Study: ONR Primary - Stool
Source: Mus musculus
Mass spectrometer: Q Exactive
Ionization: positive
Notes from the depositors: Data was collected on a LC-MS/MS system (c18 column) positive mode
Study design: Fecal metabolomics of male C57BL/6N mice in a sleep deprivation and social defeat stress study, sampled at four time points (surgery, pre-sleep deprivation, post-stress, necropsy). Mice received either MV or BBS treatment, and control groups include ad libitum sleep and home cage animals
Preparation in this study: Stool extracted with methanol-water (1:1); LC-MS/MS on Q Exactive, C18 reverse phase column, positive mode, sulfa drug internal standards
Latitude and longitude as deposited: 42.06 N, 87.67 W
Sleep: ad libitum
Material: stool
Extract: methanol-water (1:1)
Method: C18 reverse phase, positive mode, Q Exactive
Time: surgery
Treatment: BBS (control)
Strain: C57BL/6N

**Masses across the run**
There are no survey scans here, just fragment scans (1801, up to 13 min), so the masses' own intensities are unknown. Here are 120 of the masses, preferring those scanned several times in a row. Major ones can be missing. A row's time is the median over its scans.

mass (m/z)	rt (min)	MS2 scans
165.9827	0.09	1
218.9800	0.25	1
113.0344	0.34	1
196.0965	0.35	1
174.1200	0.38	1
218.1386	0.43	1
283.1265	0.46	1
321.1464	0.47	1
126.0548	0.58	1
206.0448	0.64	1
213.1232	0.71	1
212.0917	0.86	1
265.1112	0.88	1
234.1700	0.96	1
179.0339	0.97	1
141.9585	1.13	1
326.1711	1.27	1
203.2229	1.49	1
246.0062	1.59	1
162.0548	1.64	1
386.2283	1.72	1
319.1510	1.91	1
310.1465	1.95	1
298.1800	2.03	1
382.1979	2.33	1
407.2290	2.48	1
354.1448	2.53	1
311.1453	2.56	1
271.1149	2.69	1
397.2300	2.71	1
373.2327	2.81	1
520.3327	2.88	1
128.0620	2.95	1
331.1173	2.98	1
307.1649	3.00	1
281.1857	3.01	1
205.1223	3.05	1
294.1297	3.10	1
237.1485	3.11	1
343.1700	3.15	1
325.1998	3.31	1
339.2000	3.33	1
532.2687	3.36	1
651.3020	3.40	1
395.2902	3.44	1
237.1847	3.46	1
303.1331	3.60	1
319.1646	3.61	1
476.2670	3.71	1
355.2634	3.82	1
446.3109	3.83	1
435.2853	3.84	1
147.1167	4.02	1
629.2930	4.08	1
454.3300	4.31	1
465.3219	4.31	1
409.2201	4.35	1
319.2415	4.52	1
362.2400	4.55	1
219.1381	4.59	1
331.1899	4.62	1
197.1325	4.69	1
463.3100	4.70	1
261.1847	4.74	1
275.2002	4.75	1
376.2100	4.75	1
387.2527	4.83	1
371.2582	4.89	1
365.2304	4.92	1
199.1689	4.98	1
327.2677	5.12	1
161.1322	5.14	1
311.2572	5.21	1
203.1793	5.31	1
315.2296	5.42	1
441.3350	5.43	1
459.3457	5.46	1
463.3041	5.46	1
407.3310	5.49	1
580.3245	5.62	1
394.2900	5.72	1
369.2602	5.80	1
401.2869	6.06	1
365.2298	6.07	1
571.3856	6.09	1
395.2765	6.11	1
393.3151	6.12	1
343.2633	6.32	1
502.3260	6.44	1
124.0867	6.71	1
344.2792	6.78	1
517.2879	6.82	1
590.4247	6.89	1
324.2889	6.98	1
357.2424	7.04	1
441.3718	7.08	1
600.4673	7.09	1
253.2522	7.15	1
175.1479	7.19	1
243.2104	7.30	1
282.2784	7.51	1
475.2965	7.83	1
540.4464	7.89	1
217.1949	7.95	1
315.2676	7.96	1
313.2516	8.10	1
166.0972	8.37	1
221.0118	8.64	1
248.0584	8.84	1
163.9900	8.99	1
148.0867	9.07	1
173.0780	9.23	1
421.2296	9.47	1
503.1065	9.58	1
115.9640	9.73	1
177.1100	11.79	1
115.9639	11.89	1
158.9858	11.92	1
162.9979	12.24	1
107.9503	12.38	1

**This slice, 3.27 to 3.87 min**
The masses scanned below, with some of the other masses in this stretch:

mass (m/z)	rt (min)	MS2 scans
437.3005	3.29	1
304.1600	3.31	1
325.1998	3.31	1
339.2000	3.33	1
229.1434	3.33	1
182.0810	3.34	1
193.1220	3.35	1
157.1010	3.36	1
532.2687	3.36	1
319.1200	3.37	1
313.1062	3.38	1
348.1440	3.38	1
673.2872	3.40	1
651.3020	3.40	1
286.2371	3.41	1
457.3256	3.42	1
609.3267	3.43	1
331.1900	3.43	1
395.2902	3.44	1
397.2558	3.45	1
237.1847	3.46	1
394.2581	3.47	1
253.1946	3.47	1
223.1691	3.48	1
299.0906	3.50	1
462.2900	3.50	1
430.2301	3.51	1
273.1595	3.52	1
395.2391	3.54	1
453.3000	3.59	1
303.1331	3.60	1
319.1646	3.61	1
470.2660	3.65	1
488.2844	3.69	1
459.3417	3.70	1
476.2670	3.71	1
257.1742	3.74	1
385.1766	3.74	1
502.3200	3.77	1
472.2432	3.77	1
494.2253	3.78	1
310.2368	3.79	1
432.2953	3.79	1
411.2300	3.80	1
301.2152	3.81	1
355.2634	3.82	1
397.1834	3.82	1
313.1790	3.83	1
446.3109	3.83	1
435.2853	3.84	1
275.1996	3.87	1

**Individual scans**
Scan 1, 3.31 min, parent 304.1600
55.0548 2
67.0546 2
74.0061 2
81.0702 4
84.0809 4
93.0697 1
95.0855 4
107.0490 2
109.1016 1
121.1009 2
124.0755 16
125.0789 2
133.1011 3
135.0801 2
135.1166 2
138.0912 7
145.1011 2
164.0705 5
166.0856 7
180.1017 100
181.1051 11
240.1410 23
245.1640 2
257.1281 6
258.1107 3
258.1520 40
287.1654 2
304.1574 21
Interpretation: Unassigned.

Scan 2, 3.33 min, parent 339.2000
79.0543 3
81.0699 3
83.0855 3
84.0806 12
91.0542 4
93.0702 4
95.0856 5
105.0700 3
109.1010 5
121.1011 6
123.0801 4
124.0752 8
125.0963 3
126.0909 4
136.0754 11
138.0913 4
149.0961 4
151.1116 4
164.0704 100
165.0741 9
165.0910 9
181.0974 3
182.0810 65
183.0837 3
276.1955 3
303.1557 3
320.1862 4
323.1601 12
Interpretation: Small ions: 165.0910 C10H13O2+, 136.0754 C8H10NO+, 124.0752 C7H10NO+, 121.1011 C9H13+, 95.0856 C7H11+, 84.0806 C5H10N+.

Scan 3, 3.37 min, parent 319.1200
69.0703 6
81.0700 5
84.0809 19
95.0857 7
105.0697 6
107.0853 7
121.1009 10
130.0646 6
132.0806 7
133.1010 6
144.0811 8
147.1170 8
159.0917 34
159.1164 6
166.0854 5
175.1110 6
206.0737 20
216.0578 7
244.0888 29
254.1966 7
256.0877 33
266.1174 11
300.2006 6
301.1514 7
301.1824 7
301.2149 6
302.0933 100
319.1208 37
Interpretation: Likely formula C17H19ClN2O2 ([M+H]+, ion C17H20ClN2O2+). (p = 0.76).
Peak formulas, by exact mass:
  69.0703: C5H9+
  81.0700: C6H9+
  84.0809: C5H10N+
  95.0857: C7H11+
  105.0697: C8H9+
  107.0853: C8H11+
  121.1009: C9H13+
  130.0646: C9H8N+
  132.0806: C9H10N+
  133.1010: C10H13+
  144.0811: C10H10N+
  147.1170: C11H15+
  159.0917: C10H11N2+
  159.1164: C12H15+
  166.0854: C9H12NO2+
  175.1110: C12H15O+
  206.0737: C12H13ClN+
  216.0578: C13H11ClN+
  244.0888: C15H15ClN+ (C2H5NO2 lost)
  256.0877: C16H15ClN+ (CH5NO2 lost)
  266.1174: C14H19ClN2O+•
  302.0933: C17H17ClNO2+ (NH3 lost)
  319.1208: C17H20ClN2O2+ precursor

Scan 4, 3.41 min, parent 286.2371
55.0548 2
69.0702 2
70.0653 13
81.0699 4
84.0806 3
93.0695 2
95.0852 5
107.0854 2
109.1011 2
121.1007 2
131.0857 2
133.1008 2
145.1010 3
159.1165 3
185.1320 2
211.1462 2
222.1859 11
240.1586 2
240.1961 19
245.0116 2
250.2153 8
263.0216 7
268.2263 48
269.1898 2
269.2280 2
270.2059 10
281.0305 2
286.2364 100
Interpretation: Likely formula C16H31NO3 ([M+H]+, ion C16H32NO3+). (p = 0.82).
Possible structures for C16H31NO3 [M+H]+ (probability):
  CC1NC(CCCCCCCCCC(=O)O)CCC1O (in silico) 0.13
  something else 0.87
Peak formulas, by exact mass:
  69.0702: C5H9+
  70.0653: C4H8N+
  81.0699: C6H9+
  84.0806: C5H10N+
  95.0852: C7H11+
  109.1011: C8H13+
  131.0857: C10H11+
  133.1008: C10H13+
  145.1010: C11H13+
  222.1859: C14H24NO+
  240.1961: C14H26NO2+ (C2H6O lost)
  250.2153: C16H28NO+ (2 H2O lost)
  268.2263: C16H30NO2+ (H2O lost)
  270.2059: C15H28NO3+ (CH4 lost)
  286.2364: C16H32NO3+ precursor

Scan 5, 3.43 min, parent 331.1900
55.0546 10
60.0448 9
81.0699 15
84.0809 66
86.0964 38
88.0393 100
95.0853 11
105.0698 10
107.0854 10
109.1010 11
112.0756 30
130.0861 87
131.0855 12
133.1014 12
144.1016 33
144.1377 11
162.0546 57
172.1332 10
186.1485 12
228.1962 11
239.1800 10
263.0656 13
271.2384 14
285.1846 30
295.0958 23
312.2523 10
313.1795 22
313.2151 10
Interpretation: Neutral losses: H2O to 313.1795, CH2O2 to 285.1846. Small ions: 172.1332 C9H18NO2+, 144.1016 C7H14NO2+, 133.1014 C10H13+, 131.0855 C10H11+, 130.0861 C6H12NO2+, 112.0756 C6H10NO+, 109.1010 C8H13+, 107.0854 C8H11+, 105.0698 C8H9+, 95.0853 C7H11+, 88.0393 C3H6NO2+, 86.0964 C5H12N+, 84.0809 C5H10N+, 81.0699 C6H9+, 60.0448 C2H6NO+, 55.0546 C4H7+.

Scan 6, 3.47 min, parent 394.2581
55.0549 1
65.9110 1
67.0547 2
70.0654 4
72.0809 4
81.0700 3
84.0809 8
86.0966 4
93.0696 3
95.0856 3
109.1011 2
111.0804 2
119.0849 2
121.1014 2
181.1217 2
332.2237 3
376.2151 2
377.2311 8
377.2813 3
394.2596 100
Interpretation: Ion formula probably C22H36NO5+. (p = 0.63).
Peak formulas, by exact mass:
  55.0549: C4H7+
  67.0547: C5H7+
  70.0654: C4H8N+
  72.0809: C4H10N+
  81.0700: C6H9+
  84.0809: C5H10N+
  86.0966: C5H12N+
  93.0696: C7H9+
  95.0856: C7H11+
  109.1011: C8H13+
  111.0804: C7H11O+
  119.0849: C9H11+
  121.1014: C9H13+
  181.1217: C11H17O2+
  377.2311: C22H33O5+ (NH3 lost)
  394.2596: C22H36NO5+ precursor

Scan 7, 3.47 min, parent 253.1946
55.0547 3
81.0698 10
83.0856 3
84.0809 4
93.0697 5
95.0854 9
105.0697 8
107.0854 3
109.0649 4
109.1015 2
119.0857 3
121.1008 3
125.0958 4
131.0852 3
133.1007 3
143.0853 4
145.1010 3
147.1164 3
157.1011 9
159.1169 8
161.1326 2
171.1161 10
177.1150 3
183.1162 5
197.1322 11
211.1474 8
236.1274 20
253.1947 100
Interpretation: Neutral losses: C3H6 to 211.1474, C4H8 to 197.1322. Small ions: 171.1161 C13H15+, 161.1326 C12H17+, 159.1169 C12H15+, 157.1011 C12H13+, 147.1164 C11H15+, 145.1010 C11H13+, 143.0853 C11H11+, 133.1007 C10H13+, 131.0852 C10H11+, 121.1008 C9H13+, 119.0857 C9H11+, 109.1015 C8H13+, 107.0854 C8H11+, 105.0697 C8H9+, 95.0854 C7H11+, 93.0697 C7H9+, 83.0856 C6H11+, 81.0698 C6H9+, 55.0547 C4H7+.

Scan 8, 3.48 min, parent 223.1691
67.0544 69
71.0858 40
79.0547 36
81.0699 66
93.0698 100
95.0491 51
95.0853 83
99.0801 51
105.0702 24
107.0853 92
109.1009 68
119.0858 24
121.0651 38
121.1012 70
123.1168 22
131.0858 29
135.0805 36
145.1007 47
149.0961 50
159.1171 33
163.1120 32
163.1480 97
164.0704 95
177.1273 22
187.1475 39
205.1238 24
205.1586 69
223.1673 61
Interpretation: Neutral losses: H2O to 205.1586, 2 H2O to 187.1475, C2H6O to 177.1273, C2H4O2 to 163.1480. Small ions: 163.1480 C12H19+, 163.1120 C11H15O+, 149.0961 C10H13O+, 135.0805 C9H11O+, 123.1168 C9H15+, 121.1012 C9H13+, 121.0651 C8H9O+, 119.0858 C9H11+, 109.1009 C8H13+, 107.0853 C8H11+, 105.0702 C8H9+, 99.0801 C6H11O+, 95.0853 C7H11+, 95.0491 C6H7O+, 93.0698 C7H9+, 81.0699 C6H9+, 79.0547 C6H7+, 71.0858 C5H11+, 67.0544 C5H7+.

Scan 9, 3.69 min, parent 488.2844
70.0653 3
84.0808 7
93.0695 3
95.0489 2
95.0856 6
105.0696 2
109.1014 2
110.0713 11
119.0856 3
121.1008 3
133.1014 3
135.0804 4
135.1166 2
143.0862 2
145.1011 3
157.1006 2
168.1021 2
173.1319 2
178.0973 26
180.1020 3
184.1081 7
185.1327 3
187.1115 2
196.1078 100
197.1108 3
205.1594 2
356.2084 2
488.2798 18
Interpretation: Small ions: 110.0713 C5H8N3+, 95.0856 C7H11+, 84.0808 C5H10N+.

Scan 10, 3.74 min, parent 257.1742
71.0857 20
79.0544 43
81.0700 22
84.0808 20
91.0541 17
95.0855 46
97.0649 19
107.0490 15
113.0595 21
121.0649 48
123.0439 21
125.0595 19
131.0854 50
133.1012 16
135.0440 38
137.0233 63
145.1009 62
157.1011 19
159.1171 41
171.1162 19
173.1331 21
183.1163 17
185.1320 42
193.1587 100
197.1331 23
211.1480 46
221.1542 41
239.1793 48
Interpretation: Neutral losses: 2 H2O to 221.1542, CH2O2 + H2O to 193.1587. Small ions: 125.0595 C7H9O2+, 113.0595 C6H9O2+, 97.0649 C6H9O+, 95.0855 C7H11+, 84.0808 C5H10N+, 81.0700 C6H9+, 79.0544 C6H7+, 71.0857 C5H11+.

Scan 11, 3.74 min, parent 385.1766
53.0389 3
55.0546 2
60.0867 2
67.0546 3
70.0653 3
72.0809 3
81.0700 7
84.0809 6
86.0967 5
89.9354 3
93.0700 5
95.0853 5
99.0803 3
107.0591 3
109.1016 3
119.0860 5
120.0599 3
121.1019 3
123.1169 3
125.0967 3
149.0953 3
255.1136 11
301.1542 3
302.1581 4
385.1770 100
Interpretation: Ion formula probably C21H25N2O5+. This scan alone may not settle the call. (p = 0.83).
Peak formulas, by exact mass:
  53.0389: C4H5+
  55.0546: C4H7+
  67.0546: C5H7+
  70.0653: C4H8N+
  72.0809: C4H10N+
  81.0700: C6H9+
  84.0809: C5H10N+
  86.0967: C5H12N+
  93.0700: C7H9+
  95.0853: C7H11+
  99.0803: C6H11O+
  109.1016: C8H13+
  119.0860: C9H11+
  121.1019: C9H13+
  123.1169: C9H15+
  125.0967: C8H13O+
  149.0953: C10H13O+
  255.1136: C15H15N2O2+
  301.1542: C17H21N2O3+ (C4H4O2 lost)
  385.1770: C21H25N2O5+ precursor

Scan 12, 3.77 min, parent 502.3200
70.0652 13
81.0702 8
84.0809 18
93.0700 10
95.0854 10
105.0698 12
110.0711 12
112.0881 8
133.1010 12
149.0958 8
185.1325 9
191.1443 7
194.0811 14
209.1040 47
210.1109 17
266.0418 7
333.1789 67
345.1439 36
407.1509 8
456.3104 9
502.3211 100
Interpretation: Ion formula probably C22H48NO11+. This spectrum alone may not be enough to confirm it. (p = 0.58).
Peak formulas, by exact mass:
  81.0702: C6H9+
  93.0700: C7H9+
  95.0854: C7H11+
  105.0698: C8H9+
  133.1010: C10H13+
  149.0958: C10H13O+
  185.1325: C14H17+
  194.0811: C10H12NO3+
  209.1040: C11H15NO3+•
  502.3211: C22H48NO11+ precursor

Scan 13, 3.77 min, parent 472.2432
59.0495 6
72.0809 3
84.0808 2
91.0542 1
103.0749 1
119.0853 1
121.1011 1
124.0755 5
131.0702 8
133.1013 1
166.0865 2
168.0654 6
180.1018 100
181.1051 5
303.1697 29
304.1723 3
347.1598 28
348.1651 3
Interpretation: Ion formula probably C25H34N3O6+. Another ion of the same compound would help confirm this. (p = 0.87).
Peak formulas, by exact mass:
  59.0495: C3H7O+
  124.0755: C7H10NO+
  131.0702: C6H11O3+
  168.0654: C8H10NO3+
  180.1018: C10H14NO2+
  303.1697: C17H23N2O3+
  347.1598: C18H23N2O5+

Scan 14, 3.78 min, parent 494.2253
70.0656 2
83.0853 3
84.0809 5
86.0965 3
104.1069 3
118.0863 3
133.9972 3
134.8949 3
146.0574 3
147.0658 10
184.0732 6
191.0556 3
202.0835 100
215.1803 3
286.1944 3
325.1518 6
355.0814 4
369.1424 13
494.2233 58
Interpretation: Small ions: 84.0809 C5H10N+. Ranked ion formulas (unconfirmed): C25H33N3NaO6+ 0.20.

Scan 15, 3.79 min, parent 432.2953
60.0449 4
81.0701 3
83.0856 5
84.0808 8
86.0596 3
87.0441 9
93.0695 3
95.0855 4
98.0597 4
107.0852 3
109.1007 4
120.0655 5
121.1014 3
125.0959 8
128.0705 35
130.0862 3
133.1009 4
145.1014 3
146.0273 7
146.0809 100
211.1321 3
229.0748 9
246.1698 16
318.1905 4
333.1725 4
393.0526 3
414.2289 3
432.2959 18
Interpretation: Ion formula probably C22H42NO7+. This scan alone may not settle the call. (p = 0.70).
Peak formulas, by exact mass:
  60.0449: C2H6NO+
  83.0856: C6H11+
  84.0808: C5H10N+
  87.0441: C4H7O2+
  120.0655: C4H10NO3+
  125.0959: C8H13O+
  128.0705: C6H10NO2+
  146.0809: C6H12NO3+
  246.1698: C12H24NO4+
  432.2959: C22H42NO7+ precursor

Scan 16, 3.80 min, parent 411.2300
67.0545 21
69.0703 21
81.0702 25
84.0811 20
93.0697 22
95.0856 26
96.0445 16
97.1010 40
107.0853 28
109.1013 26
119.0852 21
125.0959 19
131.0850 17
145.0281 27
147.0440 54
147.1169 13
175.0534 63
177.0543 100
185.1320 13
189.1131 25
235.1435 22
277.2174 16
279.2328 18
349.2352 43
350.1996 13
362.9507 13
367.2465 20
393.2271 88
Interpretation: Small ions: 147.1169 C11H15+, 131.0850 C10H11+, 125.0959 C8H13O+, 119.0852 C9H11+, 109.1013 C8H13+, 107.0853 C8H11+, 97.1010 C7H13+, 96.0445 C5H6NO+, 95.0856 C7H11+, 93.0697 C7H9+, 84.0811 C5H10N+, 81.0702 C6H9+, 69.0703 C5H9+, 67.0545 C5H7+.

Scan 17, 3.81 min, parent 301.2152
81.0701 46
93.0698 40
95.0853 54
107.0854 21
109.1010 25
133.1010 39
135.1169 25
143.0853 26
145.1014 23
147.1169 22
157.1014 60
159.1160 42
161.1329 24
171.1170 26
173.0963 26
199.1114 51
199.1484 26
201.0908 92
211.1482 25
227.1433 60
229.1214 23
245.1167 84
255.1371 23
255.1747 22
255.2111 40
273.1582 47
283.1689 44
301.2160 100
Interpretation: Neutral losses: CH2O2 to 255.2111, C2H6O to 255.1747. Small ions: 171.1170 C13H15+, 161.1329 C12H17+, 157.1014 C12H13+, 147.1169 C11H15+, 145.1014 C11H13+, 143.0853 C11H11+, 135.1169 C10H15+, 133.1010 C10H13+, 109.1010 C8H13+, 107.0854 C8H11+, 95.0853 C7H11+, 93.0698 C7H9+, 81.0701 C6H9+.

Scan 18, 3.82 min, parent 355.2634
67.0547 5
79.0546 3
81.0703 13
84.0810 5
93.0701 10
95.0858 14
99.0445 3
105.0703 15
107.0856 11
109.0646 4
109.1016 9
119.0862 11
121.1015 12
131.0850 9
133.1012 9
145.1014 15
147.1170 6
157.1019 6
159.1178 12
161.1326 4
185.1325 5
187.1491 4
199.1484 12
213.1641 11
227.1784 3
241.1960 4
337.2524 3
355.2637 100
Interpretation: Neutral losses: H2O to 337.2524. Small ions: 161.1326 C12H17+, 147.1170 C11H15+, 145.1014 C11H13+, 133.1012 C10H13+, 131.0850 C10H11+, 121.1015 C9H13+, 109.1016 C8H13+, 109.0646 C7H9O+, 107.0856 C8H11+, 105.0703 C8H9+, 99.0445 C5H7O2+, 95.0858 C7H11+, 93.0701 C7H9+, 84.0810 C5H10N+, 81.0703 C6H9+, 79.0546 C6H7+, 67.0547 C5H7+.

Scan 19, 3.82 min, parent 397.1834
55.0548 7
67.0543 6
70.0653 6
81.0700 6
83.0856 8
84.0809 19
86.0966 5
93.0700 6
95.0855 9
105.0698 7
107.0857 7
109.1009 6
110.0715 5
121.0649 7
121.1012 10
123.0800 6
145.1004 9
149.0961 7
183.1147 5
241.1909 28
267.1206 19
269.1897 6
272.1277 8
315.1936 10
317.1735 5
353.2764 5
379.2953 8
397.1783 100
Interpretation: Small ions: 149.0961 C10H13O+, 123.0800 C8H11O+, 121.1012 C9H13+, 121.0649 C8H9O+, 110.0715 C5H8N3+, 109.1009 C8H13+, 107.0857 C8H11+, 105.0698 C8H9+, 95.0855 C7H11+, 93.0700 C7H9+, 86.0966 C5H12N+, 84.0809 C5H10N+, 83.0856 C6H11+, 81.0700 C6H9+, 70.0653 C4H8N+, 67.0543 C5H7+, 55.0548 C4H7+.

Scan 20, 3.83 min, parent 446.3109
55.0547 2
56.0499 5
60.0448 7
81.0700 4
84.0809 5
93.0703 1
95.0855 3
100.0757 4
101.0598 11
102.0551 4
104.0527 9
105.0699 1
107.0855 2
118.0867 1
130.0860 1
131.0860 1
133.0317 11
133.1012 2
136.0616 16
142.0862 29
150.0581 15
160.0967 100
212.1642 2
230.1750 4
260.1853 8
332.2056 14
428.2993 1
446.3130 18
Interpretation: Tentatively the lipid CAR 16:1;O3 (C23H43NO7, [M+H]+). This scan alone may not settle the call. (p = 0.60).
Peak formulas, by exact mass:
  56.0499: C3H6N+
  60.0448: C2H6NO+
  84.0809: C5H10N+
  101.0598: C5H9O2+
  102.0551: C4H8NO2+
  142.0862: C7H12NO2+
  160.0967: C7H14NO3+
  230.1750: C12H24NO3+
  260.1853: C13H26NO4+
  332.2056: C16H30NO6+
  446.3130: C23H44NO7+ precursor

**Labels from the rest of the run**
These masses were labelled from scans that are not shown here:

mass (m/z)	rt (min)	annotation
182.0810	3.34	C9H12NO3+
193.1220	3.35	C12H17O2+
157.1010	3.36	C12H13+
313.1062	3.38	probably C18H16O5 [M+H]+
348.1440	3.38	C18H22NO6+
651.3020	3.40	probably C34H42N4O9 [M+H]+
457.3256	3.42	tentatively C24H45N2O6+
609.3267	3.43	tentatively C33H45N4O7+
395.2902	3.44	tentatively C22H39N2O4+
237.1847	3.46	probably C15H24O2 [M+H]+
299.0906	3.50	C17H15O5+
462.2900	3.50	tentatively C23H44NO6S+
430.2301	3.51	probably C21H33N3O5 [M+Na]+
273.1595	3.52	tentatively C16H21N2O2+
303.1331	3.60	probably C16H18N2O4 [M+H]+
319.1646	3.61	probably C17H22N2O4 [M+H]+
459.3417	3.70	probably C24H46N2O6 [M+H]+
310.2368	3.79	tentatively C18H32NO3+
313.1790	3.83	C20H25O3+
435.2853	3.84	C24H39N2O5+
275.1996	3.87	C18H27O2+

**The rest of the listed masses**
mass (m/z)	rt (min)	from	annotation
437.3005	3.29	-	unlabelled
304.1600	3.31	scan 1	unlabelled
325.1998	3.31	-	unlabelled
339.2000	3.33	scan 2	unlabelled
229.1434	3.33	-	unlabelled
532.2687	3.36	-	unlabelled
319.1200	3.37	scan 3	probably C17H19ClN2O2 [M+H]+
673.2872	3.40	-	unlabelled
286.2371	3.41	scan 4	probably C16H31NO3 [M+H]+
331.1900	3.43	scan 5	unlabelled
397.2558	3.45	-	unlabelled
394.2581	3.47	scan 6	tentatively C22H36NO5+
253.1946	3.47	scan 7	unlabelled
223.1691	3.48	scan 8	unlabelled
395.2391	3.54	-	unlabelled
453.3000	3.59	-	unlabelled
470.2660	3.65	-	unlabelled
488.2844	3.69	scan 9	unlabelled
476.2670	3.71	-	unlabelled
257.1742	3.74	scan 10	unlabelled
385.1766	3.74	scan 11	tentatively C21H25N2O5+
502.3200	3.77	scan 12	tentatively C22H48NO11+
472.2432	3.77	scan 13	tentatively C25H34N3O6+
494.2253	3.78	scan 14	unlabelled
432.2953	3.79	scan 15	tentatively C22H42NO7+
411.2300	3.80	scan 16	unlabelled
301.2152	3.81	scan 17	unlabelled
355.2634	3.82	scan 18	unlabelled
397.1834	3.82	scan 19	unlabelled
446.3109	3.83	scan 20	tentatively CAR 16:1;O3, C23H43NO7 [M+H]+